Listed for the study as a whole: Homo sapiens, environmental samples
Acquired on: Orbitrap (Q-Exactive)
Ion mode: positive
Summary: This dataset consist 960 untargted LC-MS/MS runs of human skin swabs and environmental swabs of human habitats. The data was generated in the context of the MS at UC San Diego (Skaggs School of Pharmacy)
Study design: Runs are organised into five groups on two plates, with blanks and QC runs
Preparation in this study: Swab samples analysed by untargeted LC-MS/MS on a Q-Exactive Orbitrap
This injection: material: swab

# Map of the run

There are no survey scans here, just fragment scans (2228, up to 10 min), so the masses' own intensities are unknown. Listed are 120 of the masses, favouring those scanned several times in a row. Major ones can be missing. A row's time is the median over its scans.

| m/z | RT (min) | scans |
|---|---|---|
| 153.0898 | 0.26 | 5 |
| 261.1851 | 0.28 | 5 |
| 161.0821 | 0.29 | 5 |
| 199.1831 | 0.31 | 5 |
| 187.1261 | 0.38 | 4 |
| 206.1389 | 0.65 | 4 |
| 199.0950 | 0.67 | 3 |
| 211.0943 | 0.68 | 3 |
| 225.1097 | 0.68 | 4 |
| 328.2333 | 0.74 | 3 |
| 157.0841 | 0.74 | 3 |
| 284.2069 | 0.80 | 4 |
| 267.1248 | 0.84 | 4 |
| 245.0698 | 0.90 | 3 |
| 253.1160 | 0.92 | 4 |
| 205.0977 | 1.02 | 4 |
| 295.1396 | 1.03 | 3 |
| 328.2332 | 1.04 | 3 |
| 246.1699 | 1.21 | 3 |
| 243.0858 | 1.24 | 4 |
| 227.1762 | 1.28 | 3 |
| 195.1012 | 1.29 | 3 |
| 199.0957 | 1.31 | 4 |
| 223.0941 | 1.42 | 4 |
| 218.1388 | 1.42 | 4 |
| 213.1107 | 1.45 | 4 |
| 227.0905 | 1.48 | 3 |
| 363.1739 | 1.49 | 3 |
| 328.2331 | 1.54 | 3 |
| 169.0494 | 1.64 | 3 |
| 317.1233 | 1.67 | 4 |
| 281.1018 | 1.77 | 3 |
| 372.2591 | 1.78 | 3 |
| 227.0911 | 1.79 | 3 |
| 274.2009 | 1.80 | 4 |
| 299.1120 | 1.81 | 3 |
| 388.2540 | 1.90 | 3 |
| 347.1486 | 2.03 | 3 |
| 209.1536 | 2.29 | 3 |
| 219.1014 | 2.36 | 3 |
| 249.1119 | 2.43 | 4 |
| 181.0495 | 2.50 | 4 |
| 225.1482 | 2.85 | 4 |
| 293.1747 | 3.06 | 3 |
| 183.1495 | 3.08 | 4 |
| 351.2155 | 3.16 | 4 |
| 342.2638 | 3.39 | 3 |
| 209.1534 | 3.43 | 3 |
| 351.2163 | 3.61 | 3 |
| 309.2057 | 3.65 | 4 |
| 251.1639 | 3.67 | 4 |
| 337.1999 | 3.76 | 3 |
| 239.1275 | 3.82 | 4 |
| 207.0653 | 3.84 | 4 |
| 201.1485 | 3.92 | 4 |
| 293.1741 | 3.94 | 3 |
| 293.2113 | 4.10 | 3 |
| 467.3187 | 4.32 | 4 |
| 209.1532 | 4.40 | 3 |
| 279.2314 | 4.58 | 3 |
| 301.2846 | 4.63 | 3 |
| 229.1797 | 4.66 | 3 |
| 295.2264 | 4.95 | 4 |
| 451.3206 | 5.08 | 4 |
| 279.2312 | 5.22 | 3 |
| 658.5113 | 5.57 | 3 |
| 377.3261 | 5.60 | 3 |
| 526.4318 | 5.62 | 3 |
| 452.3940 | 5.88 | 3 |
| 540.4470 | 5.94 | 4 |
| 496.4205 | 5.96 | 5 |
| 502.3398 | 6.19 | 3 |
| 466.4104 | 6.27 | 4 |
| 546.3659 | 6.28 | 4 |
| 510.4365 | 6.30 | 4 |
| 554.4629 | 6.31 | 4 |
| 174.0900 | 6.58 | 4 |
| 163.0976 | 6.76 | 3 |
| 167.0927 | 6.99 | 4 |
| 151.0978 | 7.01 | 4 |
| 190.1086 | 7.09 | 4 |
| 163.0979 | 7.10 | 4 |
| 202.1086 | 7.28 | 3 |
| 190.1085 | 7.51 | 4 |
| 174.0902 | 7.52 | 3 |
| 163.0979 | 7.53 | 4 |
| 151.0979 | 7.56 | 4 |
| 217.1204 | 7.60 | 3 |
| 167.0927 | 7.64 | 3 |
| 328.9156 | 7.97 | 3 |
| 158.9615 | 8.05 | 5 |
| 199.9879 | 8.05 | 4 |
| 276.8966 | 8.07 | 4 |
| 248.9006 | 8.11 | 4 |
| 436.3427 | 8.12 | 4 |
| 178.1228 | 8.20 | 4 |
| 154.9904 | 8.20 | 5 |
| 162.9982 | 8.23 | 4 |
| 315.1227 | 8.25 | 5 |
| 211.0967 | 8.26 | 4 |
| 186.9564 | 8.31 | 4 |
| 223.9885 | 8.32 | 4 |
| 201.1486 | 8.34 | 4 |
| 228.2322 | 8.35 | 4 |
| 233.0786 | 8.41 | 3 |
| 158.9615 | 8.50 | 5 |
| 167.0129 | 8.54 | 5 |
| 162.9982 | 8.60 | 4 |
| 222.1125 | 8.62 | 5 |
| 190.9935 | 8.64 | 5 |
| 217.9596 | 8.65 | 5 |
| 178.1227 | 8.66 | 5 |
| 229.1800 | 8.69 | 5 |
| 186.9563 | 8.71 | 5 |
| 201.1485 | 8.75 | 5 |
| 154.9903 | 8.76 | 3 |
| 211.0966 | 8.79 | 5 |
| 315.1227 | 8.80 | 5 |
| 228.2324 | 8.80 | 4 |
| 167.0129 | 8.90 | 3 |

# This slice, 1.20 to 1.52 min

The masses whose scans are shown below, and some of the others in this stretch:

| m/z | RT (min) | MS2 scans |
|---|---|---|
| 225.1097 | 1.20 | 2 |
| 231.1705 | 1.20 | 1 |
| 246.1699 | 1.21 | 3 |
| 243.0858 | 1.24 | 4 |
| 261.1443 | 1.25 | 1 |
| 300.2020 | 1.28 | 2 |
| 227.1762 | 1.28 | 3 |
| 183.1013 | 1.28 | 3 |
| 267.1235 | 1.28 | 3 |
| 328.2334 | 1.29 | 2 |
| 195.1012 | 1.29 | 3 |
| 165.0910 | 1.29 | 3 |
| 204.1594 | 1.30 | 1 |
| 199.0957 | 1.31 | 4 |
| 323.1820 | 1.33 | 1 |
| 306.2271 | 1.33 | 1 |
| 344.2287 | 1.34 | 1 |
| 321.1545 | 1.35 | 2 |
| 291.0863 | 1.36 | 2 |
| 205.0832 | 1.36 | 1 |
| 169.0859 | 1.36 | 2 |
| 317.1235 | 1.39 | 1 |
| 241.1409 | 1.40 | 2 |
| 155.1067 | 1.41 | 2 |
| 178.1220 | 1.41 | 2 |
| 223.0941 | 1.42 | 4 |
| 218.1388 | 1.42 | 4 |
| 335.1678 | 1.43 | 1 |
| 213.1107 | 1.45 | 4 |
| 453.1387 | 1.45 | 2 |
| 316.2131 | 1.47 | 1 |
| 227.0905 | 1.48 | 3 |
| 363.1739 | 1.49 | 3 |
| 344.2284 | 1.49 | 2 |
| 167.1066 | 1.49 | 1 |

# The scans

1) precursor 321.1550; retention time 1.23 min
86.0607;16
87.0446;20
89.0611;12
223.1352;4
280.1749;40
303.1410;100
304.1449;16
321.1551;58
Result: Fragments with one fitting formula: 87.0446 C4H7O2+, 86.0607 C4H8NO+. No formula scored well. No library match.

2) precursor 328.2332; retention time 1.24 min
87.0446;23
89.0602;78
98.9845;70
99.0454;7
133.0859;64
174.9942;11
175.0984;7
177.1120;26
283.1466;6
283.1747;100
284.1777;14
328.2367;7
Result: Precursor loses C2H7N to 283.1747. Assigned ions: 283.1747 C12H27O7+, 177.1120 C8H17O4+, 133.0859 C6H13O3+, 89.0602 C4H9O2+, 87.0446 C4H7O2+. Tentative composition C14H34NO7+. Estimated probability 0.67.
Structure candidates for C14H30O7 [M+NH4]+, most likely first:
  51% CCOCCOCCOCCOCCOCCOCCO
  49% something else

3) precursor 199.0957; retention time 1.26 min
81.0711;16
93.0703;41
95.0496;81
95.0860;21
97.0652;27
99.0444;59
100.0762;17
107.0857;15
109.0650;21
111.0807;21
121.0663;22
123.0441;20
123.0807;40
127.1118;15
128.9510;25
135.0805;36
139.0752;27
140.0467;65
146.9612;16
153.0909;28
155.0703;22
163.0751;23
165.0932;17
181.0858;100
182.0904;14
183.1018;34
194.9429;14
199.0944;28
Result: Ion C10H15O4+, likely [M+H]+ of C10H14O4; structure open. Estimated probability 0.94.

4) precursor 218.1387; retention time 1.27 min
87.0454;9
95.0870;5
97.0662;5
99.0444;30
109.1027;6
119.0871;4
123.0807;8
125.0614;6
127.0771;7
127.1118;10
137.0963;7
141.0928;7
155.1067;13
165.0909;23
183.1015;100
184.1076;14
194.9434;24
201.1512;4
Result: Precursor loses H2O + NH3 to 183.1015. Ion C10H20NO4+, likely [M+NH4]+ of C10H16O4; structure open. This scan alone may not settle the call. Estimated probability 0.92.

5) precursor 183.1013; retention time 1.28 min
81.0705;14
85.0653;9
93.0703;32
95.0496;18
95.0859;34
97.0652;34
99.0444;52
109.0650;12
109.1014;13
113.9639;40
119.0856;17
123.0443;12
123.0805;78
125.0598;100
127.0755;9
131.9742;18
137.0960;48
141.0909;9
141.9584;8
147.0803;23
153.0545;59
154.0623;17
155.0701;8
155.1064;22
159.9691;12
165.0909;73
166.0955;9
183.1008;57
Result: Fragment formulas: 165.0909 C10H13O2+, 125.0598 C7H9O2+. The ion is C10H15O3+. Estimated probability 1.00.

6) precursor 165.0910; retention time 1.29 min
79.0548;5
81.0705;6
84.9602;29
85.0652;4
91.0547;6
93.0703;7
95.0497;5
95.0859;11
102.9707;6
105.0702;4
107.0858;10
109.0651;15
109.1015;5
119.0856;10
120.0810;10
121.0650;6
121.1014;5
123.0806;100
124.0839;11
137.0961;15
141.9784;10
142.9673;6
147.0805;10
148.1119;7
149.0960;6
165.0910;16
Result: Precursor loses H2O to 147.0805, CO to 137.0961. Fragments with one fitting formula: 137.0961 C9H13O+, 109.0651 C7H9O+, 107.0858 C8H11+, 95.0859 C7H11+. Tentative formulas, best first: C10H13O2+, score 0.81. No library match.

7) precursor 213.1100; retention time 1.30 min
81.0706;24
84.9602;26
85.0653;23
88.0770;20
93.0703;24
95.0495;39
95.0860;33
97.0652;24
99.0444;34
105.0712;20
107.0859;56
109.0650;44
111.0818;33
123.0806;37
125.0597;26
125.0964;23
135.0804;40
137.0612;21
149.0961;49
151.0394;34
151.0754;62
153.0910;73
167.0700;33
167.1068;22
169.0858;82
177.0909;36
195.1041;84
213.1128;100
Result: Fragments with one fitting formula: 85.0653 C5H9O+. No formula scored well. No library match.

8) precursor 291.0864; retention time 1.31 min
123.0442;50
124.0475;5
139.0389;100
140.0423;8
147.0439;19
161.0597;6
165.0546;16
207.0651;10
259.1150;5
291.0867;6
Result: C15H14O6, seen as [M+H]+. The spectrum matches epicatechin, Oc1cc(O)c2c(c1)OC(c1ccc(O)c(O)c1)C(O)C2 (MSI level 2). Could also be 3`,4,4`,5,7-Pentahydroxyflavan (Oc1cc(O)c2c(c1)OC(c1ccc(O)c(O)c1)CC2O). Belongs to Flavonoids.

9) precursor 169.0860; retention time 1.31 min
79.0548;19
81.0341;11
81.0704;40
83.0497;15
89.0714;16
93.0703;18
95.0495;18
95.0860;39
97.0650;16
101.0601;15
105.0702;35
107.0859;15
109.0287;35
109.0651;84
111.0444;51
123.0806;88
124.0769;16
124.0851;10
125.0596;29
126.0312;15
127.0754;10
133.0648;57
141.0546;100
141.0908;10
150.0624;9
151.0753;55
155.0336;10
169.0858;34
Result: Fragments: 151.0753 C9H11O2+, 141.0546 C7H9O3+, 133.0648 C9H9O+, 111.0444 C6H7O2+, 109.0651 C7H9O+, 81.0704 C6H9+. The ion is C9H13O3+. Estimated probability 1.00.

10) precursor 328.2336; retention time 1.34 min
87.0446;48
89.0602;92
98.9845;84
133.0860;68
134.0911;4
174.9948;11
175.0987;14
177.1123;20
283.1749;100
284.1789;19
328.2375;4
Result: Tentative composition C14H34NO7+. Estimated probability 0.67.
Structure candidates for C14H30O7 [M+NH4]+, most likely first:
  51% CCOCCOCCOCCOCCOCCOCCO
  49% something else

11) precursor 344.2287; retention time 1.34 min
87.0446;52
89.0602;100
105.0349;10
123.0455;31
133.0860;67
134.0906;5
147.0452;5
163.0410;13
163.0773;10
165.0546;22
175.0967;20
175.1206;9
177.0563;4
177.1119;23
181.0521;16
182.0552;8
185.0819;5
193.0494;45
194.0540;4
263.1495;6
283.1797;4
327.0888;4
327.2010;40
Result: [M+NH4]+ of C14H30O8; best candidate, uncertain: heptaethylene glycol, OCCOCCOCCOCCOCCOCCOCCO. Estimated probability 0.58.
Structure candidates for C14H30O8 [M+NH4]+, most likely first:
  58% heptaethylene glycol, OCCOCCOCCOCCOCCOCCOCCO
  42% something else

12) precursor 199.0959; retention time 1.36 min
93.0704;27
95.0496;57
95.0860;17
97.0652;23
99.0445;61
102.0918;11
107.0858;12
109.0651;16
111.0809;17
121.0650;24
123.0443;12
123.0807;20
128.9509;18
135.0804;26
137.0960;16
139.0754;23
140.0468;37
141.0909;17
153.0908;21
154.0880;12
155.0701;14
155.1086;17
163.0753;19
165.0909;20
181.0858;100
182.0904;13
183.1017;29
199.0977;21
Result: Peaks explained: 181.0858 C10H13O3+, 99.0445 C5H7O2+, 95.0496 C6H7O+, 93.0704 C7H9+. Ion C10H15O4+, likely [M+H]+ of C10H14O4; structure open. Estimated probability 0.94.

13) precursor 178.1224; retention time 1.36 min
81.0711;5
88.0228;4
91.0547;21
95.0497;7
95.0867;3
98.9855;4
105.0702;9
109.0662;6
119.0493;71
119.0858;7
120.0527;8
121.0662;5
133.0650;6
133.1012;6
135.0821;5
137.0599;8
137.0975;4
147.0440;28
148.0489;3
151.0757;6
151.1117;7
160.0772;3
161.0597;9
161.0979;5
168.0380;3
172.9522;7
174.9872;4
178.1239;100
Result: The ion is C11H16NO+. Estimated probability 0.94.

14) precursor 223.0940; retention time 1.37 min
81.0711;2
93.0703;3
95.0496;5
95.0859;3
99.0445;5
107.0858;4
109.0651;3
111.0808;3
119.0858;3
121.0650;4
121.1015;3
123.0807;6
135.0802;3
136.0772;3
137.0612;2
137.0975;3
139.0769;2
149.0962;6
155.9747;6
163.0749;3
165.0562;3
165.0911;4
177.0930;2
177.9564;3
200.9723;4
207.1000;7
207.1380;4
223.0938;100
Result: Appears at about the same time as scan 4, and together they fit one molecule, C10H16O4, as [M+NH4]+ there and [M+Na]+ here. That would make the ion C10H16NaO4+.

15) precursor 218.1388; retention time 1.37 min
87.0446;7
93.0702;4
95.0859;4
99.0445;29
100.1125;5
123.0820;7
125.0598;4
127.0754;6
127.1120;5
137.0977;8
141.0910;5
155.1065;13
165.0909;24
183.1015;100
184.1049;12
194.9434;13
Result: Ion C10H20NO4+, likely [M+NH4]+ of C10H16O4; structure open. Estimated probability 0.98.
Structure candidates for C10H16O4 [M+NH4]+, most likely first:
  18% 6,9-dioxo-decanoic acid, CC(=O)CCC(=O)CCCCC(=O)O
  82% something else

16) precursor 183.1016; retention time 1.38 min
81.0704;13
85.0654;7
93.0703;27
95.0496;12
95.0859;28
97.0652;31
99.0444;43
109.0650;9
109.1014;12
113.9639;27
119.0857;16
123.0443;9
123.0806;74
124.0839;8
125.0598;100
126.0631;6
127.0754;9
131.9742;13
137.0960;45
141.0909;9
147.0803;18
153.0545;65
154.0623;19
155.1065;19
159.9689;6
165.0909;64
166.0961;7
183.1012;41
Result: The ion is C10H15O3+. Estimated probability 1.00.

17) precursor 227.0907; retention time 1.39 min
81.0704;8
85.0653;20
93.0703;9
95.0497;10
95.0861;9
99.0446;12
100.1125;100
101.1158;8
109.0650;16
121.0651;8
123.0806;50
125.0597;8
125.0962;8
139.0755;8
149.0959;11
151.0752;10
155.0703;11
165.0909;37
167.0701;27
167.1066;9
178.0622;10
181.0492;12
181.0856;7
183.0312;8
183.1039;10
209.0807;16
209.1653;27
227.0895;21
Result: Precursor loses H2O to 209.0807, C2H6O to 181.0492, C2H4O2 to 167.0701. Tentative composition C11H15O5+. This scan alone may not settle the call. Estimated probability 0.73.

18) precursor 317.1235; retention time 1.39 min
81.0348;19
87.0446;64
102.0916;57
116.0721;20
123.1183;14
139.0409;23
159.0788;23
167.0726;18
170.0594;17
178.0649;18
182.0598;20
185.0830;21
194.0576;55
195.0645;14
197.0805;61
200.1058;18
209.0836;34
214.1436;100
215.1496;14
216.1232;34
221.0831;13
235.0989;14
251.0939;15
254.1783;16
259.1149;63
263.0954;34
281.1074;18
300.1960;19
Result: Tentative composition C14H21O8+. Some main peaks are unassigned, so the spectrum may be mixed.

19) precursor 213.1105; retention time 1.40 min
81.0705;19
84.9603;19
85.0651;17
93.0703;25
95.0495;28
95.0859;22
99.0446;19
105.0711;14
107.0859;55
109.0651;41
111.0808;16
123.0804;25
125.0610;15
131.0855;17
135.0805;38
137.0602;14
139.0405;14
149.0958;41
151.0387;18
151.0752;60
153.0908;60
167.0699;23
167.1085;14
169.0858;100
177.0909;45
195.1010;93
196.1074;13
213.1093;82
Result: Precursor loses H2O to 195.1010, C2H6O to 167.0699, CH2O2 + H2O to 149.0958. Tentative composition C9H18NaO4+. This spectrum alone may not be enough to confirm it.

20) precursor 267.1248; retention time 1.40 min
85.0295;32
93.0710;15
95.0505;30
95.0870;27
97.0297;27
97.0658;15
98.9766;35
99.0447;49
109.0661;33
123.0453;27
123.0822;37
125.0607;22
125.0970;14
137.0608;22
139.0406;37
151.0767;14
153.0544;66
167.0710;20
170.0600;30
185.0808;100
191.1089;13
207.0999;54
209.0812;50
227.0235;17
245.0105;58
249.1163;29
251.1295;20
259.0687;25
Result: Fragments with one fitting formula: 167.0710 C9H11O3+, 125.0970 C8H13O+, 99.0447 C5H7O2+. No formula scored well. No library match.

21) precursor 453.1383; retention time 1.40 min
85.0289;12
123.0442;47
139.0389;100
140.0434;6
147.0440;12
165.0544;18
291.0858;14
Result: Ion C21H25O11+, likely [M+H]+ of C21H24O11; structure open. Estimated probability 0.99. Likely class: Flavonoids.
Structure candidates for C21H24O11 [M+H]+, most likely first:
  50% Catechin 7-O-glucopyranoside, OCC1OC(Oc2cc(O)c3c(c2)OC(c2ccc(O)c(O)c2)C(O)C3)C(O)C(O)C1O
  17% Catechin-5-O-glucoside, OCC1OC(Oc2cc(O)cc3c2CC(O)C(c2ccc(O)c(O)c2)O3)C(O)C(O)C1O
  7% Catechin 4'-O-glucopyranoside, OCC1OC(Oc2ccc(C3Oc4cc(O)cc(O)c4CC3O)cc2O)C(O)C(O)C1O
  5% Catechin 3'-glucoside, OCC1OC(Oc2cc(C3Oc4cc(O)cc(O)c4CC3O)ccc2O)C(O)C(O)C1O
  21% something else

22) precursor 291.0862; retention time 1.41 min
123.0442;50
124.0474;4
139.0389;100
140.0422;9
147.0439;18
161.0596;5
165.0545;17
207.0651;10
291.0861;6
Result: Neutral formula C15H14O6 ([M+H]+); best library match epicatechin, SMILES Oc1cc(O)c2c(c1)OC(c1ccc(O)c(O)c1)C(O)C2. The spectrum does not separate it from 3`,4,4`,5,7-Pentahydroxyflavan (Oc1cc(O)c2c(c1)OC(c1ccc(O)c(O)c1)CC2O). Belongs to Phenylpropanoids and polyketides / Flavonoids.

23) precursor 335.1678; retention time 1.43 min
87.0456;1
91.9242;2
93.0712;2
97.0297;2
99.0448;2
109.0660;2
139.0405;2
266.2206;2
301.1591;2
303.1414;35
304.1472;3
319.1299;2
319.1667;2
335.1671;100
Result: Ion C13H28NaO8+, likely [M+Na]+ of C13H28O8; structure open. Estimated probability 0.92. Likely class: Glycerolipids. This ion alone may not settle the call.

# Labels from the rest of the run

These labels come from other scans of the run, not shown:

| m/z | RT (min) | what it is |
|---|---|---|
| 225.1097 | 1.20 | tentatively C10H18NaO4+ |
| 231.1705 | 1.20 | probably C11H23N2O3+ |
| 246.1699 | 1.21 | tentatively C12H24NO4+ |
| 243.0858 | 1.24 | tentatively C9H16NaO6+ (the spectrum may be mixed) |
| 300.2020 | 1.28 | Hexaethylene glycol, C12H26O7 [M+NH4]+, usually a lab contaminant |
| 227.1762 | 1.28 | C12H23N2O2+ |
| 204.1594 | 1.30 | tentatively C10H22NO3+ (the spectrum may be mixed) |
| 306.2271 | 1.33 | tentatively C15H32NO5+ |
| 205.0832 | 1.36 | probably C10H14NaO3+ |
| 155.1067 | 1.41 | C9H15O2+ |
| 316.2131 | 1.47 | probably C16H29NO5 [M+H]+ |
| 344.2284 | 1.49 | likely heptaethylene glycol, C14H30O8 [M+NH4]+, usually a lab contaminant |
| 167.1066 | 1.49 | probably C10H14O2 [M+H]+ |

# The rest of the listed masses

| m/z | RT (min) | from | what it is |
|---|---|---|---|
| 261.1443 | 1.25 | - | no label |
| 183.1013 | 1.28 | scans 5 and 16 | C10H15O3+ |
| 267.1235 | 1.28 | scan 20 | no label |
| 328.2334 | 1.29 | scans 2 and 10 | tentatively C14H34NO7+, in a PEG-type series, so probably a contaminant |
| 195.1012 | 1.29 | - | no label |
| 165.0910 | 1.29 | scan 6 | no label |
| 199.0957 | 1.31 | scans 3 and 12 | probably C10H14O4 [M+H]+ |
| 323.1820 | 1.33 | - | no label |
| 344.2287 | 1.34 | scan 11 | tentatively heptaethylene glycol, C14H30O8 [M+NH4]+, usually a lab contaminant |
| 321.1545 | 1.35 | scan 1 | no label |
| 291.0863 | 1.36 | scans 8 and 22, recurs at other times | putatively epicatechin or an isomer, C15H14O6 [M+H]+ (perhaps background, or a peak's tail) |
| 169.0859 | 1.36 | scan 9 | C9H13O3+ |
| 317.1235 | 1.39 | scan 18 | tentatively C14H21O8+ (the spectrum may be mixed) |
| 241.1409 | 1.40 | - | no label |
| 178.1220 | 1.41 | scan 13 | C11H16NO+ |
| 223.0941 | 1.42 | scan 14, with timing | probably [M+Na]+ of the molecule that gives 218.1388 (C10H16O4) |
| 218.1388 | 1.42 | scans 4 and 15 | probably C10H16O4 [M+NH4]+ |
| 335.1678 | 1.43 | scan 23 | probably C13H28O8 [M+Na]+ |
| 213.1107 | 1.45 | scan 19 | tentatively C9H18NaO4+ |
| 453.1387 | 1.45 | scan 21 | probably C21H24O11 [M+H]+ |
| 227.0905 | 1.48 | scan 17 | tentatively C11H15O5+ |
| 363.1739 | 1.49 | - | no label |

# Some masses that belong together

- At 1.42 min, 2 masses probably come from one molecule, C10H16O4: 218.1388 [M+NH4]+ and 223.0941 [M+Na]+.